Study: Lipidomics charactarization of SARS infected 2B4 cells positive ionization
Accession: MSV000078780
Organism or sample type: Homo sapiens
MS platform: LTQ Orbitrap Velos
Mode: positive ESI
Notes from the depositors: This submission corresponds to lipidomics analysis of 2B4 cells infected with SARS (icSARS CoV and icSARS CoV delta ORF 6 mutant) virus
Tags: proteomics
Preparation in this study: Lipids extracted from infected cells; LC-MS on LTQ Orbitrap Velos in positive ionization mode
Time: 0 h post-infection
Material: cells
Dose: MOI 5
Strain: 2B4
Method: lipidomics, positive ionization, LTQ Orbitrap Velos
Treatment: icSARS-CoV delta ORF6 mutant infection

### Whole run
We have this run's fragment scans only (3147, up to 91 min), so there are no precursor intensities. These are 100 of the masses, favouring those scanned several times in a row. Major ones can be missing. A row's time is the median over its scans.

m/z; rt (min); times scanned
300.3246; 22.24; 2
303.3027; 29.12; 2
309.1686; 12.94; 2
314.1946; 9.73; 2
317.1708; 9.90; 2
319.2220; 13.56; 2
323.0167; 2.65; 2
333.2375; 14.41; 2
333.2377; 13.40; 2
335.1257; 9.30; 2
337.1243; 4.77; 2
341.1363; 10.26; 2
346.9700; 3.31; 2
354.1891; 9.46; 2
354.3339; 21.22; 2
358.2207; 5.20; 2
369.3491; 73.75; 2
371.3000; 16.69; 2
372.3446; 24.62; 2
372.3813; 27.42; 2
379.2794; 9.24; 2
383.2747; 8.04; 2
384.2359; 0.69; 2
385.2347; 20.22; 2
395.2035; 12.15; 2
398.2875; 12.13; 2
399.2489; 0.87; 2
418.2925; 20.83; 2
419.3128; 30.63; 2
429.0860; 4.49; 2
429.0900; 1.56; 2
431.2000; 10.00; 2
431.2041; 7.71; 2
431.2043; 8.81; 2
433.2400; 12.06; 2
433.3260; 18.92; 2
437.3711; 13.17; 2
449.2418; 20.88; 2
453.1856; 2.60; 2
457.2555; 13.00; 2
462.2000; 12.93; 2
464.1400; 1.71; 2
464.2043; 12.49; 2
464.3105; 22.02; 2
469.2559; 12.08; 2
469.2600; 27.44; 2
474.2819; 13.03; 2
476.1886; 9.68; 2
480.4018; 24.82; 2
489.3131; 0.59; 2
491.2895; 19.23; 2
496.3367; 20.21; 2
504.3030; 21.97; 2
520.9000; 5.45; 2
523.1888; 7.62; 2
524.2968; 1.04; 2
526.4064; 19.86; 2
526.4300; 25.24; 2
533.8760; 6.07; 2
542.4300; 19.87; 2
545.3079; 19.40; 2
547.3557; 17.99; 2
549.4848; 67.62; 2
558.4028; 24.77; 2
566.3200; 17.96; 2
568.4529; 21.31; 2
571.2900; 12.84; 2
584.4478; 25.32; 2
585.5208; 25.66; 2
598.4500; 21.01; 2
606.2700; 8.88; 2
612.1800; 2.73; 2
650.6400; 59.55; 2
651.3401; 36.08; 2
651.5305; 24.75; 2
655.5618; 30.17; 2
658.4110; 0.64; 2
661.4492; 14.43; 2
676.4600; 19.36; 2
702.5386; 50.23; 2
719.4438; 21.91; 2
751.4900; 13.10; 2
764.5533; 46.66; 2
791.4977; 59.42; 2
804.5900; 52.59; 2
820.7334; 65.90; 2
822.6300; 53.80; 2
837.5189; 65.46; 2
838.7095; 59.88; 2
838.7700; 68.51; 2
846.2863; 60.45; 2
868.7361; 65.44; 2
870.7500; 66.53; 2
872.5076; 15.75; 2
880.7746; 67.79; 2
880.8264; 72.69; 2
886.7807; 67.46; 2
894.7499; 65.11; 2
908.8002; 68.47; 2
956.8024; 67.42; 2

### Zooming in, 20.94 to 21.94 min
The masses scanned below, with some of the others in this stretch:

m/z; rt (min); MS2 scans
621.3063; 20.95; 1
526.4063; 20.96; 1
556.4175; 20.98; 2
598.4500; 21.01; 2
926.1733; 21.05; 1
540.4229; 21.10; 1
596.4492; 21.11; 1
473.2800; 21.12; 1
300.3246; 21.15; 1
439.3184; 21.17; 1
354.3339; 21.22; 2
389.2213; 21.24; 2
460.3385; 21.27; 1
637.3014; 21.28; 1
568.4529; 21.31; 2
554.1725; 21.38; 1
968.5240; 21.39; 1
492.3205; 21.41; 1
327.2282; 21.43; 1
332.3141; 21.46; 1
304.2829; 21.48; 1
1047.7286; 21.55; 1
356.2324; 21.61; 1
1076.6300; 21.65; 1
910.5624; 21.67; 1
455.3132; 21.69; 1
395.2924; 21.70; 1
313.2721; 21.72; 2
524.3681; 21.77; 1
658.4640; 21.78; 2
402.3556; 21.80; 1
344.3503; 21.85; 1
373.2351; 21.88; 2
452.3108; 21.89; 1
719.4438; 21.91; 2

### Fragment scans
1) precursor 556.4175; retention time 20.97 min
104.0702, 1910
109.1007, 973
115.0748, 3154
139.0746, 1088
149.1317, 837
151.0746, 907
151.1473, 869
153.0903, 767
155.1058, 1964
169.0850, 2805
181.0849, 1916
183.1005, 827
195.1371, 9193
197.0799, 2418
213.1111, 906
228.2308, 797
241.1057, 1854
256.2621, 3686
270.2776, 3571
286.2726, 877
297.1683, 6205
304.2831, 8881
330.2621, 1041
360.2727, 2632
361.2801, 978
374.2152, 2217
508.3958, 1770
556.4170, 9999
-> Tentative composition C31H58NO7+. Confidence 0.64.
Peak assignments: 104.0702 C4H10NO2+; 109.1007 C8H13+; 115.0748 C6H11O2+; 139.0746 C8H11O2+; 149.1317 C11H17+; 151.0746 C9H11O2+; 151.1473 C11H19+; 153.0903 C9H13O2+; 155.1058 C9H15O2+; 169.0850 C9H13O3+; 181.0849 C10H13O3+; 183.1005 C10H15O3+; 195.1371 C12H19O2+; 197.0799 C10H13O4+; 213.1111 C11H17O4+; 228.2308 C14H30NO+; 241.1057 C12H17O5+; 256.2621 C16H34NO+; 270.2776 C17H36NO+; 286.2726 C17H36NO2+; 297.1683 C16H25O5+; 304.2831 C17H38NO3+; 330.2621 C18H36NO4+; 360.2727 C19H38NO5+ loss of C12H20O2; 374.2152 C18H32NO7+ loss of C13H26; 508.3958 C30H54NO5+ loss of CH4O2; 556.4170 C31H58NO7+ precursor

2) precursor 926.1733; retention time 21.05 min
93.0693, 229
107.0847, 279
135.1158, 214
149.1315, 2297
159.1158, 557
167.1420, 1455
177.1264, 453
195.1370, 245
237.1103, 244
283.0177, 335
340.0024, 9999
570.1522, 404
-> Fragments with one fitting formula: 159.1158 C12H15+, 149.1315 C11H17+.

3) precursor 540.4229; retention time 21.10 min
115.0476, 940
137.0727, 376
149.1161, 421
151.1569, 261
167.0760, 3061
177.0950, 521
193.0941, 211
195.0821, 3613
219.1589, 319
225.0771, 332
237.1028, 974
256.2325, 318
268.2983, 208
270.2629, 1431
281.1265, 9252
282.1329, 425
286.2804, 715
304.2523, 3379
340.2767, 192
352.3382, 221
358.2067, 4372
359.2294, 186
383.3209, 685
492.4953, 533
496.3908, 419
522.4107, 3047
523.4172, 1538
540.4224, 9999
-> Tentative composition C31H58NO6+.

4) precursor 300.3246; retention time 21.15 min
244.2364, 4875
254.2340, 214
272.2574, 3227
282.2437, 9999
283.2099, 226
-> Tentative composition C19H42NO+. Some main peaks are unassigned, so the spectrum may be mixed.

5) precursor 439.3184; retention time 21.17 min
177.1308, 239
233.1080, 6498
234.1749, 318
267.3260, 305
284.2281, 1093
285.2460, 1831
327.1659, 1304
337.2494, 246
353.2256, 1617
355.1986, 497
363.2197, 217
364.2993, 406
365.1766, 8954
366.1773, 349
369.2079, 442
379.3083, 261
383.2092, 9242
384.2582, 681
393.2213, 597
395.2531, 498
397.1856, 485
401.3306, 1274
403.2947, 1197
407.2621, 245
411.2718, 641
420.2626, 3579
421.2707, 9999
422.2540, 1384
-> Ion formula C29H43O3+; adduct and structure open. This scan alone may not settle the call. Some main peaks are unassigned, so the spectrum may be mixed.

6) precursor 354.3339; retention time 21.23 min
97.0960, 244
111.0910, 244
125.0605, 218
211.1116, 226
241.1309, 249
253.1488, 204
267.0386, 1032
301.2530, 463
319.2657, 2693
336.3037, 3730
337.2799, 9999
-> Tentative composition C22H44NO2+. This scan alone may not settle the call. Some main peaks are unassigned, so the spectrum may be mixed.

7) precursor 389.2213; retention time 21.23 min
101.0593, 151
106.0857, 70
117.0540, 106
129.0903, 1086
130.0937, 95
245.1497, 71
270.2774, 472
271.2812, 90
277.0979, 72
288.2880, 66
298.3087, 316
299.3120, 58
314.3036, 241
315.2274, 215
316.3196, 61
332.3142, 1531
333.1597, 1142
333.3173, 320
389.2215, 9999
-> Mass differences fit C4H8 to 333.1597. Fragments with one fitting formula: 117.0540 C5H9O3+, 101.0593 C5H9O2+.

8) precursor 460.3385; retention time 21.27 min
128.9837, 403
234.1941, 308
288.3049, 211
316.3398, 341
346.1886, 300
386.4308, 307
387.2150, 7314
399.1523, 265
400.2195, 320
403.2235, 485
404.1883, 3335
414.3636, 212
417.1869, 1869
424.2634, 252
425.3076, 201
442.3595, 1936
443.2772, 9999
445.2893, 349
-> Tentative composition C28H46NO4+. This scan alone may not settle the call. Some main peaks are unassigned, so the spectrum may be mixed.

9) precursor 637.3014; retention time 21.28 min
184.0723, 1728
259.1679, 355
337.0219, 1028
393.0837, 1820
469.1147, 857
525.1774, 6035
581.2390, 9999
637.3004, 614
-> [M+H]+ of C33H50O8P2; best candidate, uncertain: CC(C)(C)c1ccc(OP2(=O)OCC3(CO2)COP(=O)(Oc2ccc(C(C)(C)C)cc2C(C)(C)C)OC3)c(C(C)(C)C)c1. This scan alone may not settle the call. Confidence 0.60.
Chance of each structure for C33H50O8P2 [M+H]+: CC(C)(C)c1ccc(OP2(=O)OCC3(CO2)COP(=O)(Oc2ccc(C(C)(C)C)cc2C(C)(C)C)OC3)c(C(C)(C)C)c1, p=60%; none of these, p=40%
Peak assignments: 337.0219 C11H15O8P2+; 393.0837 C15H23O8P2+; 469.1147 C21H27O8P2+ loss of C12H24; 525.1774 C25H35O8P2+ loss of C8H16; 581.2390 C29H43O8P2+ loss of C4H8; 637.3004 C33H51O8P2+ precursor

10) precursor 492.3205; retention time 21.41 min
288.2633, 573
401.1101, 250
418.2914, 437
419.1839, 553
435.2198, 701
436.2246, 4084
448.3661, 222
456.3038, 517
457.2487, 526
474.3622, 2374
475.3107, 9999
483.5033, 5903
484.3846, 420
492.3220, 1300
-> Tentative composition C28H47NO4P+. This ion alone may not settle the call. Some main peaks are unassigned, so the spectrum may be mixed.

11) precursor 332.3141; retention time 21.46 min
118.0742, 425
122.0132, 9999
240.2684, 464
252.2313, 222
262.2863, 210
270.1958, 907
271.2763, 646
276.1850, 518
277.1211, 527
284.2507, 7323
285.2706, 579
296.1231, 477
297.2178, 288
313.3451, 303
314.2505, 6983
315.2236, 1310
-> Ion formula C19H42NO3+; adduct and structure open. This scan alone may not settle the call.

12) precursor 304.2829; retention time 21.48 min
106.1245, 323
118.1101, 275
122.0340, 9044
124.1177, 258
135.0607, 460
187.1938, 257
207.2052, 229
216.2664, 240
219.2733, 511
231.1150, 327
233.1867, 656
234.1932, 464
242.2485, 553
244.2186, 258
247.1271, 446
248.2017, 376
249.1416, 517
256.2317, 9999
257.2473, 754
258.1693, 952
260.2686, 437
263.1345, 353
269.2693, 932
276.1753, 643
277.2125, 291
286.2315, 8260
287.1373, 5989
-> Tentative composition C17H38NO3+. Some main peaks are unassigned, so the spectrum may be mixed.

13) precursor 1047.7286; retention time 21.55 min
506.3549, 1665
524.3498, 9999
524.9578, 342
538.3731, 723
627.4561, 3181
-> Ion formula C52H109N2O14P2+; adduct and structure open. This scan alone may not settle the call. Some main peaks are unassigned, so the spectrum may be mixed.

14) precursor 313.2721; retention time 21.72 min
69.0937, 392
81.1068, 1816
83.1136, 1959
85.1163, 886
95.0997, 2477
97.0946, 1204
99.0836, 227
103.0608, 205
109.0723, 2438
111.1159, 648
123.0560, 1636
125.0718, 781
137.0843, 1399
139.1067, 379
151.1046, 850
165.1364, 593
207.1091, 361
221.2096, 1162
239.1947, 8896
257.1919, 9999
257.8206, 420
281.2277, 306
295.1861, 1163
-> Ion formula C19H37O3+; adduct and structure open. This scan alone may not settle the call. Some main peaks are unassigned, so the spectrum may be mixed.

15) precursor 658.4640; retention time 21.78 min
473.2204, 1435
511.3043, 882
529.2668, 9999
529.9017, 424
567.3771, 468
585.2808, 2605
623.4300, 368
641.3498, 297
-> Ion formula C39H64NO7+; adduct and structure open. This scan alone may not settle the call. Some main peaks are unassigned, so the spectrum may be mixed.

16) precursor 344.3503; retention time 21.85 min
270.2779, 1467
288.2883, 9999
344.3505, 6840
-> Tentative composition C21H46NO2+. Confidence 0.51.
Peak assignments: 270.2779 C17H36NO+ loss of C4H10O; 288.2883 C17H38NO2+ loss of C4H8; 344.3505 C21H46NO2+ precursor

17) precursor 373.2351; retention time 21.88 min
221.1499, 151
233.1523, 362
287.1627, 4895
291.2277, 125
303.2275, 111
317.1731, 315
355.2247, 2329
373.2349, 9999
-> Ion formula C23H33O4+; adduct and structure open. Confidence 0.99.
Peak assignments: 233.1523 C15H21O2+ loss of C8H12O2; 287.1627 C18H23O3+ loss of C5H10O; 317.1731 C19H25O4+ loss of C4H8; 355.2247 C23H31O3+ loss of H2O; 373.2349 C23H33O4+ precursor

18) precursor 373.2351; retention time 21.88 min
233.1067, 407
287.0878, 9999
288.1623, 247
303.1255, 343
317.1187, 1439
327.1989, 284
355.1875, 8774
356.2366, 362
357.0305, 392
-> Ion formula C23H33O4+; adduct and structure open. This scan alone may not settle the call. Some main peaks are unassigned, so the spectrum may be mixed.

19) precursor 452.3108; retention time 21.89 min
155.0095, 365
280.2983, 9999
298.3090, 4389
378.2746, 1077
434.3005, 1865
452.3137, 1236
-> A weak lead: LPE O-17:1, C22H46NO6P, [M+H]+. This scan alone may not settle the call. Confidence 0.58.
Peak assignments: 280.2983 C19H38N+ loss of C3H9O6P; 298.3090 C19H40NO+ loss of C3H7O5P; 378.2746 C19H41NO4P+ loss of C3H6O2; 434.3005 C22H45NO5P+ loss of H2O; 452.3137 C22H47NO6P+ precursor

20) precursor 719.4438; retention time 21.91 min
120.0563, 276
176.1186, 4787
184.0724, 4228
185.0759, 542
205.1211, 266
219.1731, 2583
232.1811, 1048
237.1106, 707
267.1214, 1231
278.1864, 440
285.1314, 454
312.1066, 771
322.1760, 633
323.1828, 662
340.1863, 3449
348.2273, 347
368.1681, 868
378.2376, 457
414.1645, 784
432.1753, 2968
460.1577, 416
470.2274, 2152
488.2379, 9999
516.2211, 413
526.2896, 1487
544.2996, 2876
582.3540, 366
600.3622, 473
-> Ranked ion formulas (unconfirmed): C39H63N2O10+, score 0.16.

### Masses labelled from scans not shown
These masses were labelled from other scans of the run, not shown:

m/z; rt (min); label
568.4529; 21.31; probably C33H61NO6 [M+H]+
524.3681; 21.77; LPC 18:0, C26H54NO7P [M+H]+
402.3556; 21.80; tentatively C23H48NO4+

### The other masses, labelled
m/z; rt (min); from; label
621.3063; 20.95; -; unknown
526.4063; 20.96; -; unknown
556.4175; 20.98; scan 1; tentatively C31H58NO7+
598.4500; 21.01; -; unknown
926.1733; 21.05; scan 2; unknown
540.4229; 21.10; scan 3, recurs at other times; tentatively C31H58NO6+ (perhaps background, or a peak's tail)
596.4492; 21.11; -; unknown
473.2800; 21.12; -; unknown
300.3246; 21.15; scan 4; tentatively C19H42NO+ (the spectrum may be mixed)
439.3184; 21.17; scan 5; probably C29H43O3+ (the spectrum may be mixed)
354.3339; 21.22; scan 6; tentatively C22H44NO2+ (the spectrum may be mixed)
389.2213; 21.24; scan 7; unknown
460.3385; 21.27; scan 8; tentatively C28H46NO4+ (the spectrum may be mixed)
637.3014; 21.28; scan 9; tentatively CC(C)(C)c1ccc(OP2(=O)OCC3(CO2)COP(=O)(Oc2ccc(C(C)(C)C)cc2C(C)(C)C)OC3)c(C(C)(C)C)c1, C33H50O8P2 [M+H]+, usually a lab contaminant
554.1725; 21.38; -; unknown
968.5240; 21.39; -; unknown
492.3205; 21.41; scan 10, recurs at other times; tentatively C28H47NO4P+ (the spectrum may be mixed) (perhaps background, or a peak's tail)
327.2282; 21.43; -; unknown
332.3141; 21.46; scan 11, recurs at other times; probably C19H42NO3+ (perhaps background, or a peak's tail)
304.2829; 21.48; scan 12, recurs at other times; tentatively C17H38NO3+ (the spectrum may be mixed) (perhaps background, or a peak's tail)
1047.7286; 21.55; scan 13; probably C52H109N2O14P2+ (the spectrum may be mixed)
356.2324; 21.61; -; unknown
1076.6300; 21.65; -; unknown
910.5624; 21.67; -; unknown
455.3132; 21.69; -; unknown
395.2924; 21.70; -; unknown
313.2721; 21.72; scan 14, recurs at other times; probably C19H37O3+ (the spectrum may be mixed) (perhaps background, or a peak's tail)
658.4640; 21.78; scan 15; probably C39H64NO7+ (the spectrum may be mixed)
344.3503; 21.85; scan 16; tentatively C21H46NO2+
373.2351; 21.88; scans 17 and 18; C23H33O4+
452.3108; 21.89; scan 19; tentatively LPE O-17:1, C22H46NO6P [M+H]+
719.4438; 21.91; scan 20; unknown